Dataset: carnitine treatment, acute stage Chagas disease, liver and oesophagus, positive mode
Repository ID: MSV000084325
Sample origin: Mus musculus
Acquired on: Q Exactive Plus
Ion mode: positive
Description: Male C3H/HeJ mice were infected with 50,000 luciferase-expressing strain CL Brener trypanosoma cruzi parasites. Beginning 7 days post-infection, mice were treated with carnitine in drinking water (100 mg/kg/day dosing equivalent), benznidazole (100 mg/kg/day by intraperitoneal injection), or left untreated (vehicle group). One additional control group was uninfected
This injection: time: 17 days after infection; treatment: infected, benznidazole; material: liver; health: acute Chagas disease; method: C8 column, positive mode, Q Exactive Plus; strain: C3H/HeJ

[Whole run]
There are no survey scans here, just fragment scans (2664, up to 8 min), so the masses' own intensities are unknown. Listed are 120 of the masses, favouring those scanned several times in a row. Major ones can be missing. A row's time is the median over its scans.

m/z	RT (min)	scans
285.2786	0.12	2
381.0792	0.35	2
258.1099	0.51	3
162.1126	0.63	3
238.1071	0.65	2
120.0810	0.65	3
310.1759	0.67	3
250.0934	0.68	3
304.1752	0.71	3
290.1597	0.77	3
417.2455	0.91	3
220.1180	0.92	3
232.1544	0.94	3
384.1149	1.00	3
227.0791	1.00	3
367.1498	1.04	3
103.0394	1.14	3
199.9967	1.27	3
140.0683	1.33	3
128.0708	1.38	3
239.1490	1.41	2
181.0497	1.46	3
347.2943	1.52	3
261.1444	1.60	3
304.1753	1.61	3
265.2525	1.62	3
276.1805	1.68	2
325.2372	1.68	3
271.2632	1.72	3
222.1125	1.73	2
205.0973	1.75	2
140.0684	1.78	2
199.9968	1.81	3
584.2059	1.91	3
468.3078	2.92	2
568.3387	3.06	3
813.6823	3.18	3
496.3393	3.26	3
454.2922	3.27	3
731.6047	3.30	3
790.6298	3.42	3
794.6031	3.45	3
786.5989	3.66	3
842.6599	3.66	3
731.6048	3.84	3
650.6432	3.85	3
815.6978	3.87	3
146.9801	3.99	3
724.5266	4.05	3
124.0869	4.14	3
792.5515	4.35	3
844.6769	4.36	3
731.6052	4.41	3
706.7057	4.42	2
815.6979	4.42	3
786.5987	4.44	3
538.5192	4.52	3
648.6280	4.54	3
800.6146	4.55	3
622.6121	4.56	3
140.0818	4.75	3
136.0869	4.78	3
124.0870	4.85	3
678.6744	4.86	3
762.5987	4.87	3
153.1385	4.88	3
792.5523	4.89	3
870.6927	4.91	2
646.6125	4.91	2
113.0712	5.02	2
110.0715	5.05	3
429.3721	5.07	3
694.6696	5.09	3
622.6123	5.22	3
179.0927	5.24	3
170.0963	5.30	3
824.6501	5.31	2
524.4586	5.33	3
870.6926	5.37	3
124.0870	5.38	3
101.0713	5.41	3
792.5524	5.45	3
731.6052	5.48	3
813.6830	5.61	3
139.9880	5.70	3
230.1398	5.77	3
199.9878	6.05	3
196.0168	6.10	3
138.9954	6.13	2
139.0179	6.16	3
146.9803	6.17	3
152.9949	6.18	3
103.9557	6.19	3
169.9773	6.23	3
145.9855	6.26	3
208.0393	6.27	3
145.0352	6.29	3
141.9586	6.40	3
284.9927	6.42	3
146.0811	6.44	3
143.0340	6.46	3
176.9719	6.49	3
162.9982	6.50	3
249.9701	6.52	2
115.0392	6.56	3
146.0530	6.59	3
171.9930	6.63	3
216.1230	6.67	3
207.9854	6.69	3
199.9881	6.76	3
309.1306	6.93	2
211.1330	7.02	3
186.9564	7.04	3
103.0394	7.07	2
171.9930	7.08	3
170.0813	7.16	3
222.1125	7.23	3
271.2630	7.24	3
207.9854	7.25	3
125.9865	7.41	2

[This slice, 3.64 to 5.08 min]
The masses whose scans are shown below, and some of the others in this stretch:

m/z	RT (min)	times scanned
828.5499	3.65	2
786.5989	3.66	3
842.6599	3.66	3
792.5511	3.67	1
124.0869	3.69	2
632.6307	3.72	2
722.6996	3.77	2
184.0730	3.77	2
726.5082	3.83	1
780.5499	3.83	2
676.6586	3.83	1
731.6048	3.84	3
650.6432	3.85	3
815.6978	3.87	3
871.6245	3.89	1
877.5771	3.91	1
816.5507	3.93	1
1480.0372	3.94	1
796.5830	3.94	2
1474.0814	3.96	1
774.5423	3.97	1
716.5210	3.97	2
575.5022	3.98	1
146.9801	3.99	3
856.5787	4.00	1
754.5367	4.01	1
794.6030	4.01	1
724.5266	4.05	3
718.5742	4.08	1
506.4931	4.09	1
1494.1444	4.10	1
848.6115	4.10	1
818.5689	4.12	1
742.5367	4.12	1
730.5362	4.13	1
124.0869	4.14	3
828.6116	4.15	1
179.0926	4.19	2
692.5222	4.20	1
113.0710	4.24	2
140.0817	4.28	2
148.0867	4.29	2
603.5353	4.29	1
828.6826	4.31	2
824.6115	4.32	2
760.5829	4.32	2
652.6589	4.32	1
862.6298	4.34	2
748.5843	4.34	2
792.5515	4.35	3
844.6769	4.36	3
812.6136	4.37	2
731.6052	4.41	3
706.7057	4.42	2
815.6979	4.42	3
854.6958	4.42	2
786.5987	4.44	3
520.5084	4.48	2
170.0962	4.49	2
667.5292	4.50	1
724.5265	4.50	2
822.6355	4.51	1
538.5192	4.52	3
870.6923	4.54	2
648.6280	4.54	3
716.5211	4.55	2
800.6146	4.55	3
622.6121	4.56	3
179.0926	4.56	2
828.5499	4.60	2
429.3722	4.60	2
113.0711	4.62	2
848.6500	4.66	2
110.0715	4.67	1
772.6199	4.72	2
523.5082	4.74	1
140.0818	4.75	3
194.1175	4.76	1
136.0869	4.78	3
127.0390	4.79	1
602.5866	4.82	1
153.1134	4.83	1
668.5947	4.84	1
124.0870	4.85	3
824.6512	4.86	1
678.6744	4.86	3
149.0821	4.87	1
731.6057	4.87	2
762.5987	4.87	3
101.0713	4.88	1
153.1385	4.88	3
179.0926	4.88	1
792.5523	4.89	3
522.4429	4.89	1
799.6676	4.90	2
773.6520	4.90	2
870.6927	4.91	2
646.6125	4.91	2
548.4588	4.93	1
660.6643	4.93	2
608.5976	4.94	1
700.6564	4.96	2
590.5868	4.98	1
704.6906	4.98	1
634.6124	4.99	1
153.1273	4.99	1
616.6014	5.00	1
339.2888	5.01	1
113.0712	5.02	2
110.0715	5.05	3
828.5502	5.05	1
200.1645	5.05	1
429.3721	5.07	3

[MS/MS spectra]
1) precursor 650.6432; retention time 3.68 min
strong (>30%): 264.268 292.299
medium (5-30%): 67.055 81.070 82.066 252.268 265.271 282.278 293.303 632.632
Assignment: Cer 42:1;O2, C42H83NO3, [M+H]+; ceramide by its class-specific fragments.
Annotated peaks:
  67.055 = C5H7+
  81.070 = C6H9+
  82.066 = C5H8N+
  252.268 = C17H34N+
  264.268 = C18H34N+
  292.299 = C20H38N+
  632.632 = C42H82NO2+ loss of H2O

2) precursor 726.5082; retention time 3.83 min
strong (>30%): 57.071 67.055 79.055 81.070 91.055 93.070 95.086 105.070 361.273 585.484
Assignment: Fragments with one fitting formula: 105.070 C8H9+, 95.086 C7H11+, 93.070 C7H9+, 91.055 C7H7+, 81.070 C6H9+, 79.055 C6H7+, 67.055 C5H7+, 57.071 C4H9+. Commonly read as 91.055 (benzyl or tropylium), though other structures fit.

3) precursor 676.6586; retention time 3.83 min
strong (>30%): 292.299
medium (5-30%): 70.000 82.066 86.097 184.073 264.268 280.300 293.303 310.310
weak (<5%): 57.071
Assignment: C44H86NO3+; most likely C44H85NO3 as [M+H]+. No structure assigned. Likely class: Sphingolipids.
Annotated peaks:
  57.071 = C4H9+
  82.066 = C5H8N+
  86.097 = C5H12N+
  264.268 = C18H34N+
  280.300 = C19H38N+
  292.299 = C20H38N+
  310.310 = C20H40NO+

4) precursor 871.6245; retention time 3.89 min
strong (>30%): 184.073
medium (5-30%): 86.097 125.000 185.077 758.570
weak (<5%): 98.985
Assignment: Tentative composition C48H89NO10P+. What was isolated is the M+1 isotope of that ion.

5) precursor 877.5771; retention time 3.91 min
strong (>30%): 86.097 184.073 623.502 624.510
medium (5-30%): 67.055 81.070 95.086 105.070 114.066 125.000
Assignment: Fragments with one fitting formula: 114.066 C4H8N3O+, 105.070 C8H9+, 95.086 C7H11+, 86.097 C5H12N+, 81.070 C6H9+, 67.055 C5H7+.

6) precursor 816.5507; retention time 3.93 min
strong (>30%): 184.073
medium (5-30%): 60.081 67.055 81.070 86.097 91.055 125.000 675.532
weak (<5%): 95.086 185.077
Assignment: Precursor ion composition C47H79NO8P+; no structure assigned.
Annotated peaks:
  60.081 = C3H10N+
  67.055 = C5H7+
  81.070 = C6H9+
  86.097 = C5H12N+
  91.055 = C7H7+
  95.086 = C7H11+
  125.000 = C2H6O4P+
  184.073 = C5H15NO4P+

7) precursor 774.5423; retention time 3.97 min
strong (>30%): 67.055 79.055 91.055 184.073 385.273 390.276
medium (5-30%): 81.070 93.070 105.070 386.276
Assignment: Composition C45H77NO7P+; not identified further.
Annotated peaks:
  67.055 = C5H7+
  79.055 = C6H7+
  81.070 = C6H9+
  91.055 = C7H7+
  93.070 = C7H9+
  105.070 = C8H9+
  184.073 = C5H15NO4P+
  390.276 = C24H38O4+•

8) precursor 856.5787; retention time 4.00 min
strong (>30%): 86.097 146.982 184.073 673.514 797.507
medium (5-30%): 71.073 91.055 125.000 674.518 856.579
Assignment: C48H84NNaO8P+; most likely C48H84NO8P as [M+Na]+. No structure assigned.
Annotated peaks:
  86.097 = C5H12N+
  91.055 = C7H7+
  146.982 = C2H5NaO4P+
  797.507 = C45H75NaO8P+ loss of C3H9N
  856.579 = C48H84NNaO8P+ precursor

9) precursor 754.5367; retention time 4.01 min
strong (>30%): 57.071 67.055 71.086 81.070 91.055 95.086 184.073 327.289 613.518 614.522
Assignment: Composition C42H77NO8P+; not identified further.
Annotated peaks:
  57.071 = C4H9+
  67.055 = C5H7+
  71.086 = C5H11+
  81.070 = C6H9+
  91.055 = C7H7+
  95.086 = C7H11+
  184.073 = C5H15NO4P+
  327.289 = C20H39O3+
  613.518 = C40H69O4+ loss of C2H8NO4P

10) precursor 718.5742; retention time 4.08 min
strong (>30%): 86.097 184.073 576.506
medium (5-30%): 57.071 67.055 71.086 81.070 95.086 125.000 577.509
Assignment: Level 3: PC O-32:1 | C40H80NO7P | [M+H]+.
Annotated peaks:
  57.071 = C4H9+
  67.055 = C5H7+
  71.086 = C5H11+
  81.070 = C6H9+
  86.097 = C5H12N+
  95.086 = C7H11+
  125.000 = C2H6O4P+
  184.073 = C5H15NO4P+

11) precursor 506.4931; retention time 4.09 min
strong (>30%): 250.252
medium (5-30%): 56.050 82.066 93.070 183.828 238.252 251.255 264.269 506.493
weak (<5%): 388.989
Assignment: C33H64NO2+; most likely C33H65NO3 as [M+H-H2O]+. No structure assigned.
Annotated peaks:
  56.050 = C3H6N+
  82.066 = C5H8N+
  93.070 = C7H9+
  250.252 = C17H32N+
  264.269 = C18H34N+
  506.493 = C33H64NO2+ precursor

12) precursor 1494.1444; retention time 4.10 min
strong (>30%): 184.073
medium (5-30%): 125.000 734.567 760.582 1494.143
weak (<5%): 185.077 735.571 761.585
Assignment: A weak lead: PC O-32:0;O, C40H82NO8P, [2M+Na]+. Another ion of the same compound would help confirm this.

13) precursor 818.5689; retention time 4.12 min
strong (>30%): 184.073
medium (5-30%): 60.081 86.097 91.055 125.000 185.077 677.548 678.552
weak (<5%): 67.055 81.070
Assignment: Tentative composition C45H82NNaO8P+. Another ion of the same compound would help confirm this.
Annotated peaks:
  60.081 = C3H10N+
  67.055 = C5H7+
  81.070 = C6H9+
  86.097 = C5H12N+
  91.055 = C7H7+
  677.548 = C43H74NaO4+ loss of C2H8NO4P

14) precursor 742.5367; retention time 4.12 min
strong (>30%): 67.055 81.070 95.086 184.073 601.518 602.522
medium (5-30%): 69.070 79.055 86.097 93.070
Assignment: Composition C41H77NO8P+; not identified further.
Annotated peaks:
  67.055 = C5H7+
  69.070 = C5H9+
  79.055 = C6H7+
  81.070 = C6H9+
  86.097 = C5H12N+
  93.070 = C7H9+
  95.086 = C7H11+
  184.073 = C5H15NO4P+
  601.518 = C39H69O4+ loss of C2H8NO4P

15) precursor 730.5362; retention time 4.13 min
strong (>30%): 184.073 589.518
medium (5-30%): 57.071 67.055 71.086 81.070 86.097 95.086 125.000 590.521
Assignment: Composition C40H77NO8P+; not identified further. Likely class: Glycerophospholipids.
Annotated peaks:
  57.071 = C4H9+
  67.055 = C5H7+
  71.086 = C5H11+
  81.070 = C6H9+
  86.097 = C5H12N+
  95.086 = C7H11+
  125.000 = C2H6O4P+
  184.073 = C5H15NO4P+
  589.518 = C38H69O4+ loss of C2H8NO4P

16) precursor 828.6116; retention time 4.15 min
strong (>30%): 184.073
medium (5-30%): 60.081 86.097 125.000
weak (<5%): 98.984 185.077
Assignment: Fragments with one fitting formula: 86.097 C5H12N+, 60.081 C3H10N+.

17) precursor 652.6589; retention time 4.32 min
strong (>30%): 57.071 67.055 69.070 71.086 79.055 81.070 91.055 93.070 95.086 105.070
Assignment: A weak lead: Cer 42:0;O2, C42H85NO3, [M+H]+.
Annotated peaks:
  57.071 = C4H9+
  67.055 = C5H7+
  69.070 = C5H9+
  71.086 = C5H11+
  79.055 = C6H7+
  81.070 = C6H9+
  91.055 = C7H7+
  93.070 = C7H9+
  95.086 = C7H11+
  105.070 = C8H9+

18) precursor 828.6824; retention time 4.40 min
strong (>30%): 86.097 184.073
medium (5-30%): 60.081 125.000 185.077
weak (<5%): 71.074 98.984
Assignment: C48H95NO7P+; most likely C48H94NO7P as [M+H]+. No structure assigned.
Annotated peaks:
  60.081 = C3H10N+
  86.097 = C5H12N+
  125.000 = C2H6O4P+
  184.073 = C5H15NO4P+

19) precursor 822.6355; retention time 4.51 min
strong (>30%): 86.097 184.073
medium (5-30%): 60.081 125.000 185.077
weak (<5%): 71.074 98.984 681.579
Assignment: Probably PC O-40:5, C48H88NO7P, as [M+H]+.
Annotated peaks:
  60.081 = C3H10N+
  86.097 = C5H12N+
  125.000 = C2H6O4P+
  184.073 = C5H15NO4P+

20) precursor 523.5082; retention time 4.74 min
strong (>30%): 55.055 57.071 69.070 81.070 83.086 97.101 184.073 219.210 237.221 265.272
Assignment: Fragments with one fitting formula: 97.101 C7H13+, 83.086 C6H11+, 81.070 C6H9+, 69.070 C5H9+, 57.071 C4H9+, 55.055 C4H7+.

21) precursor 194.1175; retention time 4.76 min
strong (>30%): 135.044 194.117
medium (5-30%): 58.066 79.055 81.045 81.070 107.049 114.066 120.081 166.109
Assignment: C11H16NO2+; most likely C11H15NO2 as [M+H]+. No structure assigned.
Annotated peaks:
  58.066 = C3H8N+ loss of C8H8O2
  79.055 = C6H7+ loss of C5H9NO2
  81.070 = C6H9+ loss of C5H7NO2
  107.049 = C7H7O+ loss of C4H9NO
  120.081 = C8H10N+ loss of C3H6O2
  135.044 = C8H7O2+ loss of C3H9N
  194.117 = C11H16NO2+ precursor

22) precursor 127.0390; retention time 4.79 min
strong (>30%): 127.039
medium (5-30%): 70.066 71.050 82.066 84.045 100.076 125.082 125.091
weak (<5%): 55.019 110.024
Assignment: Fragments with one fitting formula: 71.050 C4H7O+, 55.019 C3H3O+.

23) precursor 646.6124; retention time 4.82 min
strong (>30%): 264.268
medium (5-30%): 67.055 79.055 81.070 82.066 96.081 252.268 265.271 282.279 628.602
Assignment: ceramide; Cer 18:1;O2/24:2; C42H79NO3; [M+H]+. Double-bond positions are not determined.
Annotated peaks:
  67.055 = C5H7+
  79.055 = C6H7+
  81.070 = C6H9+
  82.066 = C5H8N+
  96.081 = C6H10N+
  252.268 = C17H34N+
  264.268 = C18H34N+
  282.279 = C18H36NO+
  628.602 = C42H78NO2+ loss of H2O

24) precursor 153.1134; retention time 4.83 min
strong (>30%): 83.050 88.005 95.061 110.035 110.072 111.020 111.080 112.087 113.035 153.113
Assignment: Composition C7H13N4+; not identified further.
Annotated peaks:
  95.061 = C5H7N2+ loss of C2H6N2
  110.072 = C5H8N3+ loss of C2H5N
  112.087 = C5H10N3+ loss of C2H3N
  153.113 = C7H13N4+ precursor

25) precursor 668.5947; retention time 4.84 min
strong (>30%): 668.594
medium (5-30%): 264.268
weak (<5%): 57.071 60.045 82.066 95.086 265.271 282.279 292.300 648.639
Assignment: Comes out with scan 23, and the two masses fit one molecule, C42H79NO3, as [M+H]+ there and [M+Na]+ here. A weak lead: Cer 42:3;O2, C42H79NO3, [M+Na]+. This scan alone may not settle the call.
Annotated peaks:
  57.071 = C4H9+
  60.045 = C2H6NO+
  82.066 = C5H8N+
  95.086 = C7H11+
  264.268 = C18H34N+
  282.279 = C18H36NO+
  292.300 = C20H38N+
  668.594 = C42H79NNaO3+ precursor

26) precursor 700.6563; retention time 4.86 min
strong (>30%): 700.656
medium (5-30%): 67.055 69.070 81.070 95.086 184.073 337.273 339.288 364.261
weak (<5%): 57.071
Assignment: Fragments with one fitting formula: 95.086 C7H11+, 81.070 C6H9+, 69.070 C5H9+, 67.055 C5H7+, 57.071 C4H9+.

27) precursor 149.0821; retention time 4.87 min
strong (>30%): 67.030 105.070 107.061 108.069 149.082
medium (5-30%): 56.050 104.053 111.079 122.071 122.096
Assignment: C7H9N4+; most likely C7H8N4 as [M+H]+. No structure assigned.
Annotated peaks:
  56.050 = C3H6N+ loss of C4H3N3
  67.030 = C3H3N2+ loss of C4H6N2
  107.061 = C6H7N2+ loss of CH2N2
  108.069 = C6H8N2+•
  122.071 = C6H8N3+ loss of HCN
  149.082 = C7H9N4+ precursor
Ranked candidates for C7H8N4 [M+H]+:
  (4,6-Dimethylpyrimidin-2-yl)cyanamide, Cc1cc(C)nc(NC#N)n1: 0.12
  5,7-dimethyl-[1,2,4]triazolo[1,5-a]pyrimidine, Cc1cc(C)n2ncnc2n1: 0.05
  (2,6-dimethylpyrimidin-4-yl)cyanamide, Cc1cc(NC#N)nc(C)n1: 0.04
  not listed: 0.79

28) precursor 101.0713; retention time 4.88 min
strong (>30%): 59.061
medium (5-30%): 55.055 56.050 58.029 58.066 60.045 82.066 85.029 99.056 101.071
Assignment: C4H9N2O+; most likely C4H8N2O as [M+H]+. No structure assigned.
Annotated peaks:
  56.050 = C3H6N+ loss of CH3NO
  58.029 = C2H4NO+ loss of C2H5N
  58.066 = C3H8N+ loss of HNCO
  59.061 = C2H7N2+ loss of C2H2O
  60.045 = C2H6NO+ loss of C2H3N
  101.071 = C4H9N2O+ precursor

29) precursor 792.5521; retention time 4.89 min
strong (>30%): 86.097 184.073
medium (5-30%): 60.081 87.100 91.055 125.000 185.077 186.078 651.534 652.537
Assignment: Tentative composition C45H79NO8P+.
Annotated peaks:
  60.081 = C3H10N+
  86.097 = C5H12N+
  91.055 = C7H7+
  125.000 = C2H6O4P+
  184.073 = C5H15NO4P+

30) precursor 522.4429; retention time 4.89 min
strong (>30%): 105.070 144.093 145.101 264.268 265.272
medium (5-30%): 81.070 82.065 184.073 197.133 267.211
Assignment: Fragments with one fitting formula: 145.101 C11H13+, 105.070 C8H9+, 82.065 C5H8N+, 81.070 C6H9+. Tentative formulas, best first: C32H61NO2P+, score 0.08.

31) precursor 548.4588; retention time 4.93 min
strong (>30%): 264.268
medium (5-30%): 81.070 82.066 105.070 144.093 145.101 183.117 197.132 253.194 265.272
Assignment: Fragments with one fitting formula: 145.101 C11H13+, 105.070 C8H9+, 82.066 C5H8N+, 81.070 C6H9+. Tentative formulas, best first: C34H63NO2P+, score 0.10.

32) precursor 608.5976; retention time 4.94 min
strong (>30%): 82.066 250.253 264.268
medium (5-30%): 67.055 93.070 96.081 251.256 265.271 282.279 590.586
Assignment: Fragments are those of a ceramide. Mass fits Cer 39:1;O2, C39H77NO3, as [M+H]+.
Annotated peaks:
  67.055 = C5H7+
  82.066 = C5H8N+
  93.070 = C7H9+
  96.081 = C6H10N+
  250.253 = C17H32N+
  264.268 = C18H34N+
  282.279 = C18H36NO+
  590.586 = C39H76NO2+ loss of H2O

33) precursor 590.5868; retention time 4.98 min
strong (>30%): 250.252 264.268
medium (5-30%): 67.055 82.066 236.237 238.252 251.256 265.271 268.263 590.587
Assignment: Comes out with scan 32, and together they fit one molecule, C39H77NO3, as [M+H]+ there and [M+H-H2O]+ here. That would make the ion C39H76NO2+.
Annotated peaks:
  67.055 = C5H7+
  82.066 = C5H8N+
  236.237 = C16H30N+
  238.252 = C16H32N+
  250.252 = C17H32N+
  264.268 = C18H34N+
  268.263 = C17H34NO+
  590.587 = C39H76NO2+ precursor

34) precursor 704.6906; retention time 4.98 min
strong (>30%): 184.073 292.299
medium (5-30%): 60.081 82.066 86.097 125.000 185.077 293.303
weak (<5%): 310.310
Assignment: Fragments with one fitting formula: 86.097 C5H12N+, 82.066 C5H8N+, 60.081 C3H10N+.

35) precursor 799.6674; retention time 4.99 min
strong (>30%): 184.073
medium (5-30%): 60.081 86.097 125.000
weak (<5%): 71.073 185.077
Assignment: sphingomyelin; SM 41:2;O2; C46H91N2O6P; [M+H]+.
Annotated peaks:
  60.081 = C3H10N+
  86.097 = C5H12N+
  125.000 = C2H6O4P+
  184.073 = C5H15NO4P+

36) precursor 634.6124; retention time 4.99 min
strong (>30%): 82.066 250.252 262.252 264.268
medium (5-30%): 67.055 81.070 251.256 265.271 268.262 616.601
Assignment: Lipid: Cer 41:2;O2 (C41H79NO3, [M+H]+). Only the total of carbons and double bonds is known.
Annotated peaks:
  67.055 = C5H7+
  81.070 = C6H9+
  82.066 = C5H8N+
  250.252 = C17H32N+
  262.252 = C18H32N+
  264.268 = C18H34N+
  616.601 = C41H78NO2+ loss of H2O

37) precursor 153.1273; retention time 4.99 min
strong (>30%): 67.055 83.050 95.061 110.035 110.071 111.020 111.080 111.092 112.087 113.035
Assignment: Mass differences fit C3H6 to 111.080. Fragments with one fitting formula: 112.087 C5H10N3+, 111.092 C6H11N2+, 110.071 C5H8N3+, 95.061 C5H7N2+, 83.050 C5H7O+, 67.055 C5H7+. Commonly read as 110.071 (histidine immonium), though other structures fit.

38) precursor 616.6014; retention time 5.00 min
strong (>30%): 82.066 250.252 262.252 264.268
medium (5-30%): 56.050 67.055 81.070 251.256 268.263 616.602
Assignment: Appears at about the same time as scan 36, and together they fit one molecule, C41H79NO3, as [M+H]+ there and [M+H-H2O]+ here. So this ion is probably C41H78NO2+.
Annotated peaks:
  56.050 = C3H6N+
  67.055 = C5H7+
  81.070 = C6H9+
  82.066 = C5H8N+
  250.252 = C17H32N+
  262.252 = C18H32N+
  264.268 = C18H34N+
  268.263 = C17H34NO+
  616.602 = C41H78NO2+ precursor

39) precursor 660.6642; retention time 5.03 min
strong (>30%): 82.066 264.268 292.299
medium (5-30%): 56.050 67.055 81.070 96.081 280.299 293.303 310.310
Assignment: ceramide; Cer 44:1;O2; C44H87NO3; [M+H-H2O]+. Only the total of carbons and double bonds is known.
Annotated peaks:
  56.050 = C3H6N+
  67.055 = C5H7+
  81.070 = C6H9+
  82.066 = C5H8N+
  96.081 = C6H10N+
  264.268 = C18H34N+
  280.299 = C19H38N+
  292.299 = C20H38N+
  310.310 = C20H40NO+

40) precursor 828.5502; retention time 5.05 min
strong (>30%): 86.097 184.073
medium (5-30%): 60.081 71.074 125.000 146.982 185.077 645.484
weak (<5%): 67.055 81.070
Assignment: Tentative composition C46H80NNaO8P+.
Annotated peaks:
  60.081 = C3H10N+
  67.055 = C5H7+
  81.070 = C6H9+
  86.097 = C5H12N+
  146.982 = C2H5NaO4P+

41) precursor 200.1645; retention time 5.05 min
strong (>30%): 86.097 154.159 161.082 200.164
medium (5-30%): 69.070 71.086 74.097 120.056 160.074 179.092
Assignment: C11H22NO2+; most likely C11H21NO2 as [M+H]+. No structure assigned.
Annotated peaks:
  69.070 = C5H9+ loss of C6H13NO2
  71.086 = C5H11+ loss of C6H11NO2
  74.097 = C4H12N+ loss of C7H10O2
  86.097 = C5H12N+ loss of C6H10O2
  154.159 = C10H20N+ loss of CH2O2
  200.164 = C11H22NO2+ precursor

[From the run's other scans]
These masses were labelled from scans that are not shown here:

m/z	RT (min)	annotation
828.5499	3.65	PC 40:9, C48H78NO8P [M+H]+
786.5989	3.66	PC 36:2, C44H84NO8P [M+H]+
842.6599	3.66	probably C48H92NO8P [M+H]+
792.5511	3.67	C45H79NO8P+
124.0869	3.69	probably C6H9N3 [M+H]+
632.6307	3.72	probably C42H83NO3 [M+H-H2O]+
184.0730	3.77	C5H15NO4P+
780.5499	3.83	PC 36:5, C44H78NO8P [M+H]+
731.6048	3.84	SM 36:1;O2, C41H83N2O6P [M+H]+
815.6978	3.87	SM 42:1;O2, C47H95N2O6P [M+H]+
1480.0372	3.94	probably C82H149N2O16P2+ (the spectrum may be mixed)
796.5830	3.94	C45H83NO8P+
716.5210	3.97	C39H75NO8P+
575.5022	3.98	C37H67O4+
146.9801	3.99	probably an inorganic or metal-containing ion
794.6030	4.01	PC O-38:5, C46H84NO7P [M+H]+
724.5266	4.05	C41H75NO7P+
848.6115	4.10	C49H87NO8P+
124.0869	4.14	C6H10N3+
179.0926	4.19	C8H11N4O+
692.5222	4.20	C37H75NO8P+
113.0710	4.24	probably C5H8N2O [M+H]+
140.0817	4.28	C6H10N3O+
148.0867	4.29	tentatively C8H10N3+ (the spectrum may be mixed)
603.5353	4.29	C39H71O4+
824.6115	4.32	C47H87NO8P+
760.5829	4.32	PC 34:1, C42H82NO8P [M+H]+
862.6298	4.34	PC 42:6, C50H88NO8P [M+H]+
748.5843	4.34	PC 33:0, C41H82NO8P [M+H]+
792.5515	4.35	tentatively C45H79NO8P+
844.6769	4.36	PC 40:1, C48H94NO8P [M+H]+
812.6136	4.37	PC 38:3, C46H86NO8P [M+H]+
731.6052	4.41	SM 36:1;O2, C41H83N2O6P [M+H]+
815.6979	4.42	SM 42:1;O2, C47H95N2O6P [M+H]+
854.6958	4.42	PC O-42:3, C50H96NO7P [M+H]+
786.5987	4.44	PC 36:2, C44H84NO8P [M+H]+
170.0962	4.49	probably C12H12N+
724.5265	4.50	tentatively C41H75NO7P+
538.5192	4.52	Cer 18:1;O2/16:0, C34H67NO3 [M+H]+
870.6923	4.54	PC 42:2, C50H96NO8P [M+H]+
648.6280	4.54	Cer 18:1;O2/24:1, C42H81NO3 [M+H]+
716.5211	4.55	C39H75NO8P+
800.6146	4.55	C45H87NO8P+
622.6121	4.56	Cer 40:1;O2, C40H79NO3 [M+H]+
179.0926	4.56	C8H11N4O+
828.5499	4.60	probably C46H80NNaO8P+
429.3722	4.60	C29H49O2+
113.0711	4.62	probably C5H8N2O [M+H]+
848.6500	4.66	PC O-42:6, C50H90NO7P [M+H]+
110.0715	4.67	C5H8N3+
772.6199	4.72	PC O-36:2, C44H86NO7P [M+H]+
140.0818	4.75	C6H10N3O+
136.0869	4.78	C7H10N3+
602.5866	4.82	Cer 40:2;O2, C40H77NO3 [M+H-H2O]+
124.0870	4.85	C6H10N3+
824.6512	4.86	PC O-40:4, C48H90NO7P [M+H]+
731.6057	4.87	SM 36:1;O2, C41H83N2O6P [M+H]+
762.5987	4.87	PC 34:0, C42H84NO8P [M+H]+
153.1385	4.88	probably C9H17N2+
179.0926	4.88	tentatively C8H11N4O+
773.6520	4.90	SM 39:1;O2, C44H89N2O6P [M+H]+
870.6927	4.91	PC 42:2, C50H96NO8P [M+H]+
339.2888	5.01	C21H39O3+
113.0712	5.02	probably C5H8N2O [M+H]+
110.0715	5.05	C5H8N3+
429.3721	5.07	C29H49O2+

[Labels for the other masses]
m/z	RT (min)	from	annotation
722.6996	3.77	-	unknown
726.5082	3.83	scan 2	unknown
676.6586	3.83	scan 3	probably C44H85NO3 [M+H]+
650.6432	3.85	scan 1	Cer 42:1;O2, C42H83NO3 [M+H]+
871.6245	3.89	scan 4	perhaps an isotope peak of C48H89NO10P+
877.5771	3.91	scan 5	unknown
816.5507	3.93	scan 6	C47H79NO8P+
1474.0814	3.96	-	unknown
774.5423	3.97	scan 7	C45H77NO7P+
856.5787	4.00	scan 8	probably C48H84NO8P [M+Na]+
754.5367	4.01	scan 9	C42H77NO8P+
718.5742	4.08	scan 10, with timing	PC O-32:1, C40H80NO7P [M+H]+, though it may just be [M+H-H2O]+ of the molecule that gives 1494.1444 (tentatively PC O-32:0;O)
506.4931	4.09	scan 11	probably C33H65NO3 [M+H-H2O]+
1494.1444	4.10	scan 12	tentatively PC O-32:0;O, C40H82NO8P [2M+Na]+
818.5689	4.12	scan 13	tentatively C45H82NNaO8P+
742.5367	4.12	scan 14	C41H77NO8P+
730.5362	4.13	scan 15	C40H77NO8P+
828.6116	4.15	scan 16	unknown
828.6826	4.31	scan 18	probably C48H94NO7P [M+H]+
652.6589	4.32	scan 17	tentatively Cer 42:0;O2, C42H85NO3 [M+H]+
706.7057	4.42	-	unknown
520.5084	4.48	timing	probably [M+H-H2O]+ of the molecule that gives 538.5192 (Cer 18:1;O2/16:0)
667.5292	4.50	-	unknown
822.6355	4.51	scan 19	likely PC O-40:5, C48H88NO7P [M+H]+
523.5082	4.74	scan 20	unknown
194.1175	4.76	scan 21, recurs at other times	probably C11H15NO2 [M+H]+ (perhaps background, or a peak's tail)
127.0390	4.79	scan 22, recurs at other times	unknown (perhaps background, or a peak's tail)
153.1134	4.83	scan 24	C7H13N4+
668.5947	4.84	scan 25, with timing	probably [M+Na]+ of the molecule that gives 646.6125 (Cer 18:1;O2/24:2)
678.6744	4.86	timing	probably [M+H]+ of the molecule that gives 660.6643 (Cer 44:1;O2)
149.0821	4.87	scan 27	probably C7H8N4 [M+H]+
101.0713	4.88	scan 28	probably C4H8N2O [M+H]+
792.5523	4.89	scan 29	tentatively C45H79NO8P+
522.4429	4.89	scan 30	unknown
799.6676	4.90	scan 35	SM 41:2;O2, C46H91N2O6P [M+H]+
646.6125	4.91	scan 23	Cer 18:1;O2/24:2, C42H79NO3 [M+H]+
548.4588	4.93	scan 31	unknown
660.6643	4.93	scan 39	Cer 44:1;O2, C44H87NO3 [M+H-H2O]+
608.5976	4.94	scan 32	Cer 39:1;O2, C39H77NO3 [M+H]+
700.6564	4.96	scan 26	unknown
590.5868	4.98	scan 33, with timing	probably [M+H-H2O]+ of the molecule that gives 608.5976 (Cer 39:1;O2)
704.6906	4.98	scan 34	unknown
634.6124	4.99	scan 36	Cer 41:2;O2, C41H79NO3 [M+H]+
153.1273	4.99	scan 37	unknown
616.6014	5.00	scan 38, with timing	probably [M+H-H2O]+ of the molecule that gives 634.6124 (Cer 41:2;O2)
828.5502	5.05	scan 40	tentatively C46H80NNaO8P+
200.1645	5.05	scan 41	probably C11H21NO2 [M+H]+

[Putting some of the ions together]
- At 4.52 min, 2 masses probably come from one molecule, Cer 18:1;O2/16:0 (C34H67NO3): 538.5192 [M+H]+ and 520.5084 [M+H-H2O]+.
- At 4.91 min, 2 masses probably come from one molecule, Cer 18:1;O2/24:2 (C42H79NO3): 646.6125 [M+H]+ and 668.5947 [M+Na]+.
- At 4.93 min, 2 masses probably come from one molecule, Cer 44:1;O2 (C44H87NO3): 660.6643 [M+H-H2O]+ and 678.6744 [M+H]+.
- At 4.94 min, 2 masses probably come from one molecule, Cer 39:1;O2 (C39H77NO3): 608.5976 [M+H]+ and 590.5868 [M+H-H2O]+.
- At 4.99 min, 2 masses probably come from one molecule, Cer 41:2;O2 (C41H79NO3): 634.6124 [M+H]+ and 616.6014 [M+H-H2O]+.